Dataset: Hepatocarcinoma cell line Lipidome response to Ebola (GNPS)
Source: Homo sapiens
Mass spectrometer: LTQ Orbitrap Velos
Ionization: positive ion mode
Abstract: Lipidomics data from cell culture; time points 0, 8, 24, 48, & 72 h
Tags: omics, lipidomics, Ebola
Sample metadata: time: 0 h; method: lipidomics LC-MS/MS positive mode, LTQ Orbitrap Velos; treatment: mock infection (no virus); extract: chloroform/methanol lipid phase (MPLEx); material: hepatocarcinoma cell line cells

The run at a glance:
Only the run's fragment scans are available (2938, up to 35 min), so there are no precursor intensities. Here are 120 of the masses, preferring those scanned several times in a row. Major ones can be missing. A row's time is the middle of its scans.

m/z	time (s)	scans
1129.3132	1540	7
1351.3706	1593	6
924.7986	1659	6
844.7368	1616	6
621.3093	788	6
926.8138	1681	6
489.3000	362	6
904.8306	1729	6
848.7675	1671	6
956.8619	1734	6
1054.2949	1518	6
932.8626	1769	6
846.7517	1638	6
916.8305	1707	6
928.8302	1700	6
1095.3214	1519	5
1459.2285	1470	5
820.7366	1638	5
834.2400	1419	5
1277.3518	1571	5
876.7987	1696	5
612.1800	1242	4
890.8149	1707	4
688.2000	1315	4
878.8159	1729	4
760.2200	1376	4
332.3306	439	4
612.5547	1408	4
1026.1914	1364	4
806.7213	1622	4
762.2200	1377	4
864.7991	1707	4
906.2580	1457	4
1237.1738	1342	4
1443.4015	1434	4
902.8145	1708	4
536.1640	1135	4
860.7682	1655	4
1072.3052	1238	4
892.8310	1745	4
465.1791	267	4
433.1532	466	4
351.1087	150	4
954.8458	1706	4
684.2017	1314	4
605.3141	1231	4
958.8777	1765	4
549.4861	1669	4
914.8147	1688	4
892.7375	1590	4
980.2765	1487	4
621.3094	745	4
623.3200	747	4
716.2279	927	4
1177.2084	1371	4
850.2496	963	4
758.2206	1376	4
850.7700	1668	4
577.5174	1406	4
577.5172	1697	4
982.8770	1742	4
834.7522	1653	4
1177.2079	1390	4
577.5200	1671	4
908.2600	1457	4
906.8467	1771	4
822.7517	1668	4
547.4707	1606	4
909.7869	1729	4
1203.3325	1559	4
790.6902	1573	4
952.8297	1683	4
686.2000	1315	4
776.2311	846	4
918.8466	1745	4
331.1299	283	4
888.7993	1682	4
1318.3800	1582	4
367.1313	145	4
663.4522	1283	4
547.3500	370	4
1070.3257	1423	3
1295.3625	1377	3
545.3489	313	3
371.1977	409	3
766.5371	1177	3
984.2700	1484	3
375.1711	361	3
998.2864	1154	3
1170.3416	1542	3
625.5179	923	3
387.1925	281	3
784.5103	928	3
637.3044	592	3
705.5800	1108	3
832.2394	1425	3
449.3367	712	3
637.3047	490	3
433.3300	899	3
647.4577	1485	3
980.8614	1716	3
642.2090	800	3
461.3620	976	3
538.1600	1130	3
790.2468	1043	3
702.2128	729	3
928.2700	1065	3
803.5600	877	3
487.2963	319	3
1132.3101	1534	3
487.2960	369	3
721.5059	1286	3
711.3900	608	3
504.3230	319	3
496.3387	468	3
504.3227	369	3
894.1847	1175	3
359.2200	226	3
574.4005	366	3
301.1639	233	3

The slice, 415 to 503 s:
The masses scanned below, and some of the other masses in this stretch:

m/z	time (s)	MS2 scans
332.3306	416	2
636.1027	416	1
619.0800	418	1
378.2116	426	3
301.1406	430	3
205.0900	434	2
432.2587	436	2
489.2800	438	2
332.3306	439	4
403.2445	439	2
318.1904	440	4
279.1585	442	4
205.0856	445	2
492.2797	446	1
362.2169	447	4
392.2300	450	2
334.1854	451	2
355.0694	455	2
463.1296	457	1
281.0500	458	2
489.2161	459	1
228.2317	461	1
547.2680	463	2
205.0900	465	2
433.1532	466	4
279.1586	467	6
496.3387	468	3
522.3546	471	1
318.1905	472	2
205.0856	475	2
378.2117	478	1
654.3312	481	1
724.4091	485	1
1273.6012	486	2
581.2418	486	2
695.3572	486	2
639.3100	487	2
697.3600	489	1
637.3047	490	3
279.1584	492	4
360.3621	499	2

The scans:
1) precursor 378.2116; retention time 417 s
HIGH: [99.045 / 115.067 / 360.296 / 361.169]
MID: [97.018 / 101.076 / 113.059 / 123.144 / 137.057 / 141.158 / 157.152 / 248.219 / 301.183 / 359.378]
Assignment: Ion formula probably C17H32NO8+. A better scan would help confirm this. Much of the strong signal is not assigned to this ion.

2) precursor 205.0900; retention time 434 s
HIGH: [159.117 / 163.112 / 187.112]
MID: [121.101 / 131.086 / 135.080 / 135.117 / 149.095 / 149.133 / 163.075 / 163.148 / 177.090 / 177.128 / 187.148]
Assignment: Small ions: 159.117 C12H15+.

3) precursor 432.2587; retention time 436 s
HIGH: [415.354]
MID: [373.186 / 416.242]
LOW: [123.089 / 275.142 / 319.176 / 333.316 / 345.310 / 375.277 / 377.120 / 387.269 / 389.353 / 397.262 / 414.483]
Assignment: Losses from the precursor: C3H9N to 373.186. Ion formula probably C21H38NO8+. A better scan would help confirm this. Much of the strong signal is not assigned to this ion.

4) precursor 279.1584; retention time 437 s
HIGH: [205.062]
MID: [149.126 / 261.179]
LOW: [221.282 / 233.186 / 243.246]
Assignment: Composition C16H23O4+; not identified further. A better scan would help confirm this. Much of the strong signal is not assigned to this ion.

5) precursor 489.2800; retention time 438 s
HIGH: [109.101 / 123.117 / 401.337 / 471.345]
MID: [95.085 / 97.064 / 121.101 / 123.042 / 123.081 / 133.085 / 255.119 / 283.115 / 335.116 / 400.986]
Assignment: Small ions: 123.081 C8H11O+, 121.101 C9H13+, 109.101 C8H13+, 97.064 C6H9O+, 95.085 C7H11+.

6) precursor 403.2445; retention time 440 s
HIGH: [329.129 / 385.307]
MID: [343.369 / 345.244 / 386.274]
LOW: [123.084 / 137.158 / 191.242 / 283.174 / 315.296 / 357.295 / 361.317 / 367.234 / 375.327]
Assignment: Ion formula probably C22H36NaO5+. A better scan would help confirm this. Much of the strong signal is not assigned to this ion.

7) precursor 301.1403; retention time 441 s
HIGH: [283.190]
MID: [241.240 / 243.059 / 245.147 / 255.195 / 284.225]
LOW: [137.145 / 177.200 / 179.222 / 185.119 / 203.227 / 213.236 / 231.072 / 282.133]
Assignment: Ion formula probably C16H22NaO4+. Much of the strong signal is not assigned to this ion.

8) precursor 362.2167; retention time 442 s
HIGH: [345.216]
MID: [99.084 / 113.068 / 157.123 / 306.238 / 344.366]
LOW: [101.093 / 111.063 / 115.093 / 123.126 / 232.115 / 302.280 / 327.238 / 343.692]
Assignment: Composition C17H32NO7+; not identified further. A better scan would help confirm this. Much of the strong signal is not assigned to this ion.

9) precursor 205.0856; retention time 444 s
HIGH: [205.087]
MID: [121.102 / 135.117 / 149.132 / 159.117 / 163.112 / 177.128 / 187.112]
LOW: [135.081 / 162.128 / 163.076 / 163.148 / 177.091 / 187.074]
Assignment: Losses from the precursor: CO to 177.091, C2H2O to 163.076. Ion formula probably C12H13O3+. A better scan would help confirm this.

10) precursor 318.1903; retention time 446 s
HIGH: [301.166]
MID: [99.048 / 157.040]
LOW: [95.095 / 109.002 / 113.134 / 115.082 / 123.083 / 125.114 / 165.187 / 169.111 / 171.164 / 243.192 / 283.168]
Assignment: Ion formula probably C15H28NO6+. A better scan would help confirm this.

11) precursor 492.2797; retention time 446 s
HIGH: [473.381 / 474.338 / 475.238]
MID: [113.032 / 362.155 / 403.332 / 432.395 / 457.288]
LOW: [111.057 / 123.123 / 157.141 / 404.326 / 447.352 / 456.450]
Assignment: Composition C23H42NO10+; not identified further. A better scan would help confirm this. Much of the strong signal is not assigned to this ion.

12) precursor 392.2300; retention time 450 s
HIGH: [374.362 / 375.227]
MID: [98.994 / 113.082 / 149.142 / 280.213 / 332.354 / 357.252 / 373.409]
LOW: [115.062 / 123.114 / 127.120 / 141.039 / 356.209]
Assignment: Small ions: 113.082 C4H9N4+.

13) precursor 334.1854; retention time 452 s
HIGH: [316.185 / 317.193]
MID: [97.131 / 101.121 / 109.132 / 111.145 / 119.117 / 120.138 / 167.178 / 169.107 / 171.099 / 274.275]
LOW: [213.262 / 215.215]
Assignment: Small ions: 119.117 C5H15N2O+.

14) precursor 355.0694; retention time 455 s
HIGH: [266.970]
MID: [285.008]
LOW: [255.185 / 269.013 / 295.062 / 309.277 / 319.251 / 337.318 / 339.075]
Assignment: Reads as siloxane background ion. A better scan would help confirm this. Confidence 0.93.

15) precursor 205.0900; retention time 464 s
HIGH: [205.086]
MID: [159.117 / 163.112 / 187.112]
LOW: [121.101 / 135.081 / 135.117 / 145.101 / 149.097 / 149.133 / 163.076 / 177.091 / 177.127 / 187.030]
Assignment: Not annotated.

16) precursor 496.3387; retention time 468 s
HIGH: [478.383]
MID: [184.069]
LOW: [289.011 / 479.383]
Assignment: Ion formula probably C24H51NO7P+. May be an in-source fragment. Much of the strong signal is not assigned to this ion.

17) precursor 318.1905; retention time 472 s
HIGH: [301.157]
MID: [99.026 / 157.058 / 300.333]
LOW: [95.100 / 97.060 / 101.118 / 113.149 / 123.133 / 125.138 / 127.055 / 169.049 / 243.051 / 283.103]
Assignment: Composition C15H28NO6+; not identified further. A better scan would help confirm this. Much of the strong signal is not assigned to this ion.

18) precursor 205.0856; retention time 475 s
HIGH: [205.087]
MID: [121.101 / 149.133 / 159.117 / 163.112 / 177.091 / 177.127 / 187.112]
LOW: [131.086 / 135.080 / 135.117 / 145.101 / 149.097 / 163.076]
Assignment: Losses from the precursor: CO to 177.091, C2H2O to 163.076, C2H2O3 to 131.086. Ion formula probably C12H13O3+. A better scan would help confirm this.

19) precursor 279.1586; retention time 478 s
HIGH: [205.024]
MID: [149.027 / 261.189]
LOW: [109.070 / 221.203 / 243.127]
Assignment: Composition C16H23O4+; not identified further. A better scan would help confirm this. Much of the strong signal is not assigned to this ion.

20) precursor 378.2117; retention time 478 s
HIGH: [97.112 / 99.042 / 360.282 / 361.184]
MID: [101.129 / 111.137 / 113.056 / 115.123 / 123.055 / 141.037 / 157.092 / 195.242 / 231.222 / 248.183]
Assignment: Small ions: 123.055 C6H7N2O+, 115.123 C6H15N2+.

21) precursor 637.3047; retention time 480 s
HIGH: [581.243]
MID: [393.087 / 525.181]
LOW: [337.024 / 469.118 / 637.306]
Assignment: Losses from the precursor: C4H8 to 581.243. Ion formula probably C33H51O8P2+. This ion alone may not settle the call. Confidence 0.72.

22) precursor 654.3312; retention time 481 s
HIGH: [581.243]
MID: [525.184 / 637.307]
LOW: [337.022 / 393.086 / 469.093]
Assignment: Losses from the precursor: NH3 to 637.307. Ion formula probably C33H54NO8P2+. Confidence 0.58.
Possible structures for C33H50O8P2 [M+NH4]+ (probability): CC(C)(C)c1ccc(OP2(=O)OCC3(CO2)COP(=O)(Oc2ccc(C(C)(C)C)cc2C(C)(C)C)OC3)c(C(C)(C)C)c1 (33%); not listed (67%)

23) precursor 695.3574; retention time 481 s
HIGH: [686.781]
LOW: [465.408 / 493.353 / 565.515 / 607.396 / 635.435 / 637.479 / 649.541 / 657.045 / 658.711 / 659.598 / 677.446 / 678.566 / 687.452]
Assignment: Ion formula probably C35H57N2O8P2+. This ion alone may not settle the call. Much of the strong signal is not assigned to this ion.

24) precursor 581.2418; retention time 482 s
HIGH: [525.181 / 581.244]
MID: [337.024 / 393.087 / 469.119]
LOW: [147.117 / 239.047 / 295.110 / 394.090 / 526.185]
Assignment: Losses from the precursor: C4H8 to 525.181. Small ions: 147.117 C11H15+.

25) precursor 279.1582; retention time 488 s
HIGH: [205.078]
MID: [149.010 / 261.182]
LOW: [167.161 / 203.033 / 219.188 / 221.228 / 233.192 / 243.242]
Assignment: Ion formula probably C16H23O4+. A better scan would help confirm this. Much of the strong signal is not assigned to this ion.

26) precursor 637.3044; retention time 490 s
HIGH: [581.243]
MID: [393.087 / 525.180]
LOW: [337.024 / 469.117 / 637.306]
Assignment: Losses from the precursor: C4H8 to 581.243. Ion formula probably C33H51O8P2+. This ion alone may not settle the call. Confidence 0.75.

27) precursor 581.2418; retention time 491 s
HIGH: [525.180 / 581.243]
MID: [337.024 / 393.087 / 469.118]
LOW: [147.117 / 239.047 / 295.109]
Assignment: Losses from the precursor: C4H8 to 525.180. Small ions: 147.117 C11H15+. Tentative formulas, best first: C29H43O8P2+ 0.25.

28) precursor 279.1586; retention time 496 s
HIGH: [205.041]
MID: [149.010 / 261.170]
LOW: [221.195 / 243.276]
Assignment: Composition C16H23O4+; not identified further. A better scan would help confirm this. Much of the strong signal is not assigned to this ion.

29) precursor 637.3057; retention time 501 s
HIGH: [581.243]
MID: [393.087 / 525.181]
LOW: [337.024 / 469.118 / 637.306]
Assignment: Losses from the precursor: C4H8 to 581.243. Tentative formulas, best first: C29H49O15+ 0.87. Top candidate: [M+H]+ of C29H48O15.

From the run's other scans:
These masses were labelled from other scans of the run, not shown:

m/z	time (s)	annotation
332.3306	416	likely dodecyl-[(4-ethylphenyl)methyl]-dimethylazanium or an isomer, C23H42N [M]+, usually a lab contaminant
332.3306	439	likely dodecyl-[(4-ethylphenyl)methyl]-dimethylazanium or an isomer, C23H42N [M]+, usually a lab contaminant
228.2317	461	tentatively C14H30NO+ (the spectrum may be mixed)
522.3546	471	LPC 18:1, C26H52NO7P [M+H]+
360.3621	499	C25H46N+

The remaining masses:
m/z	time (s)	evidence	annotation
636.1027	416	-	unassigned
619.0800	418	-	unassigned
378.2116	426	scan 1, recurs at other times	tentatively C17H32NO8+ (the spectrum may be mixed) (perhaps background, or a peak's tail)
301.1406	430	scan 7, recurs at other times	tentatively C16H22NaO4+ (the spectrum may be mixed) (perhaps background, or a peak's tail)
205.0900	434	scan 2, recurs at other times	unassigned (perhaps background, or a peak's tail)
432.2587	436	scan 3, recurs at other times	tentatively C21H38NO8+ (the spectrum may be mixed) (perhaps background, or a peak's tail)
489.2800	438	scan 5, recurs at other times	unassigned (perhaps background, or a peak's tail)
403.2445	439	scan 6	tentatively C22H36NaO5+ (the spectrum may be mixed)
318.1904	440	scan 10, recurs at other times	tentatively C15H28NO6+ (perhaps background, or a peak's tail)
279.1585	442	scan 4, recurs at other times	probably C16H23O4+ (the spectrum may be mixed) (perhaps background, or a peak's tail)
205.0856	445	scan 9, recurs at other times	tentatively C12H13O3+ (perhaps background, or a peak's tail)
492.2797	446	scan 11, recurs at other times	probably C23H42NO10+ (the spectrum may be mixed) (perhaps background, or a peak's tail)
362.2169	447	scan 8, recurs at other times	probably C17H32NO7+ (the spectrum may be mixed) (perhaps background, or a peak's tail)
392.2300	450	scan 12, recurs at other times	unassigned (perhaps background, or a peak's tail)
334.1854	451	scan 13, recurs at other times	unassigned (perhaps background, or a peak's tail)
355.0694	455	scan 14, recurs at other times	probably a siloxane background ion (perhaps background, or a peak's tail)
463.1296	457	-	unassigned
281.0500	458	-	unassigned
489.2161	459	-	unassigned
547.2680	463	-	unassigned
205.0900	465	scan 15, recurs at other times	unassigned (perhaps background, or a peak's tail)
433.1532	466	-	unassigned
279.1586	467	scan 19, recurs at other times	probably C16H23O4+ (the spectrum may be mixed) (perhaps background, or a peak's tail)
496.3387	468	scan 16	tentatively C24H51NO7P+ (the spectrum may be mixed)
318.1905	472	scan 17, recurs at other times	probably C15H28NO6+ (the spectrum may be mixed) (perhaps background, or a peak's tail)
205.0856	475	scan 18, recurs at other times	tentatively C12H13O3+ (perhaps background, or a peak's tail)
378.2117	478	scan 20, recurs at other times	unassigned (perhaps background, or a peak's tail)
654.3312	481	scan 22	tentatively C33H54NO8P2+
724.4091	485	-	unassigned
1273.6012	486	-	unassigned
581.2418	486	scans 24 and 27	unassigned
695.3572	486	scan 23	tentatively C35H57N2O8P2+ (the spectrum may be mixed)
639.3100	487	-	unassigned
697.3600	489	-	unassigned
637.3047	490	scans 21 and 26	tentatively C33H51O8P2+
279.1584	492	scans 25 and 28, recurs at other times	tentatively C16H23O4+ (the spectrum may be mixed) (perhaps background, or a peak's tail)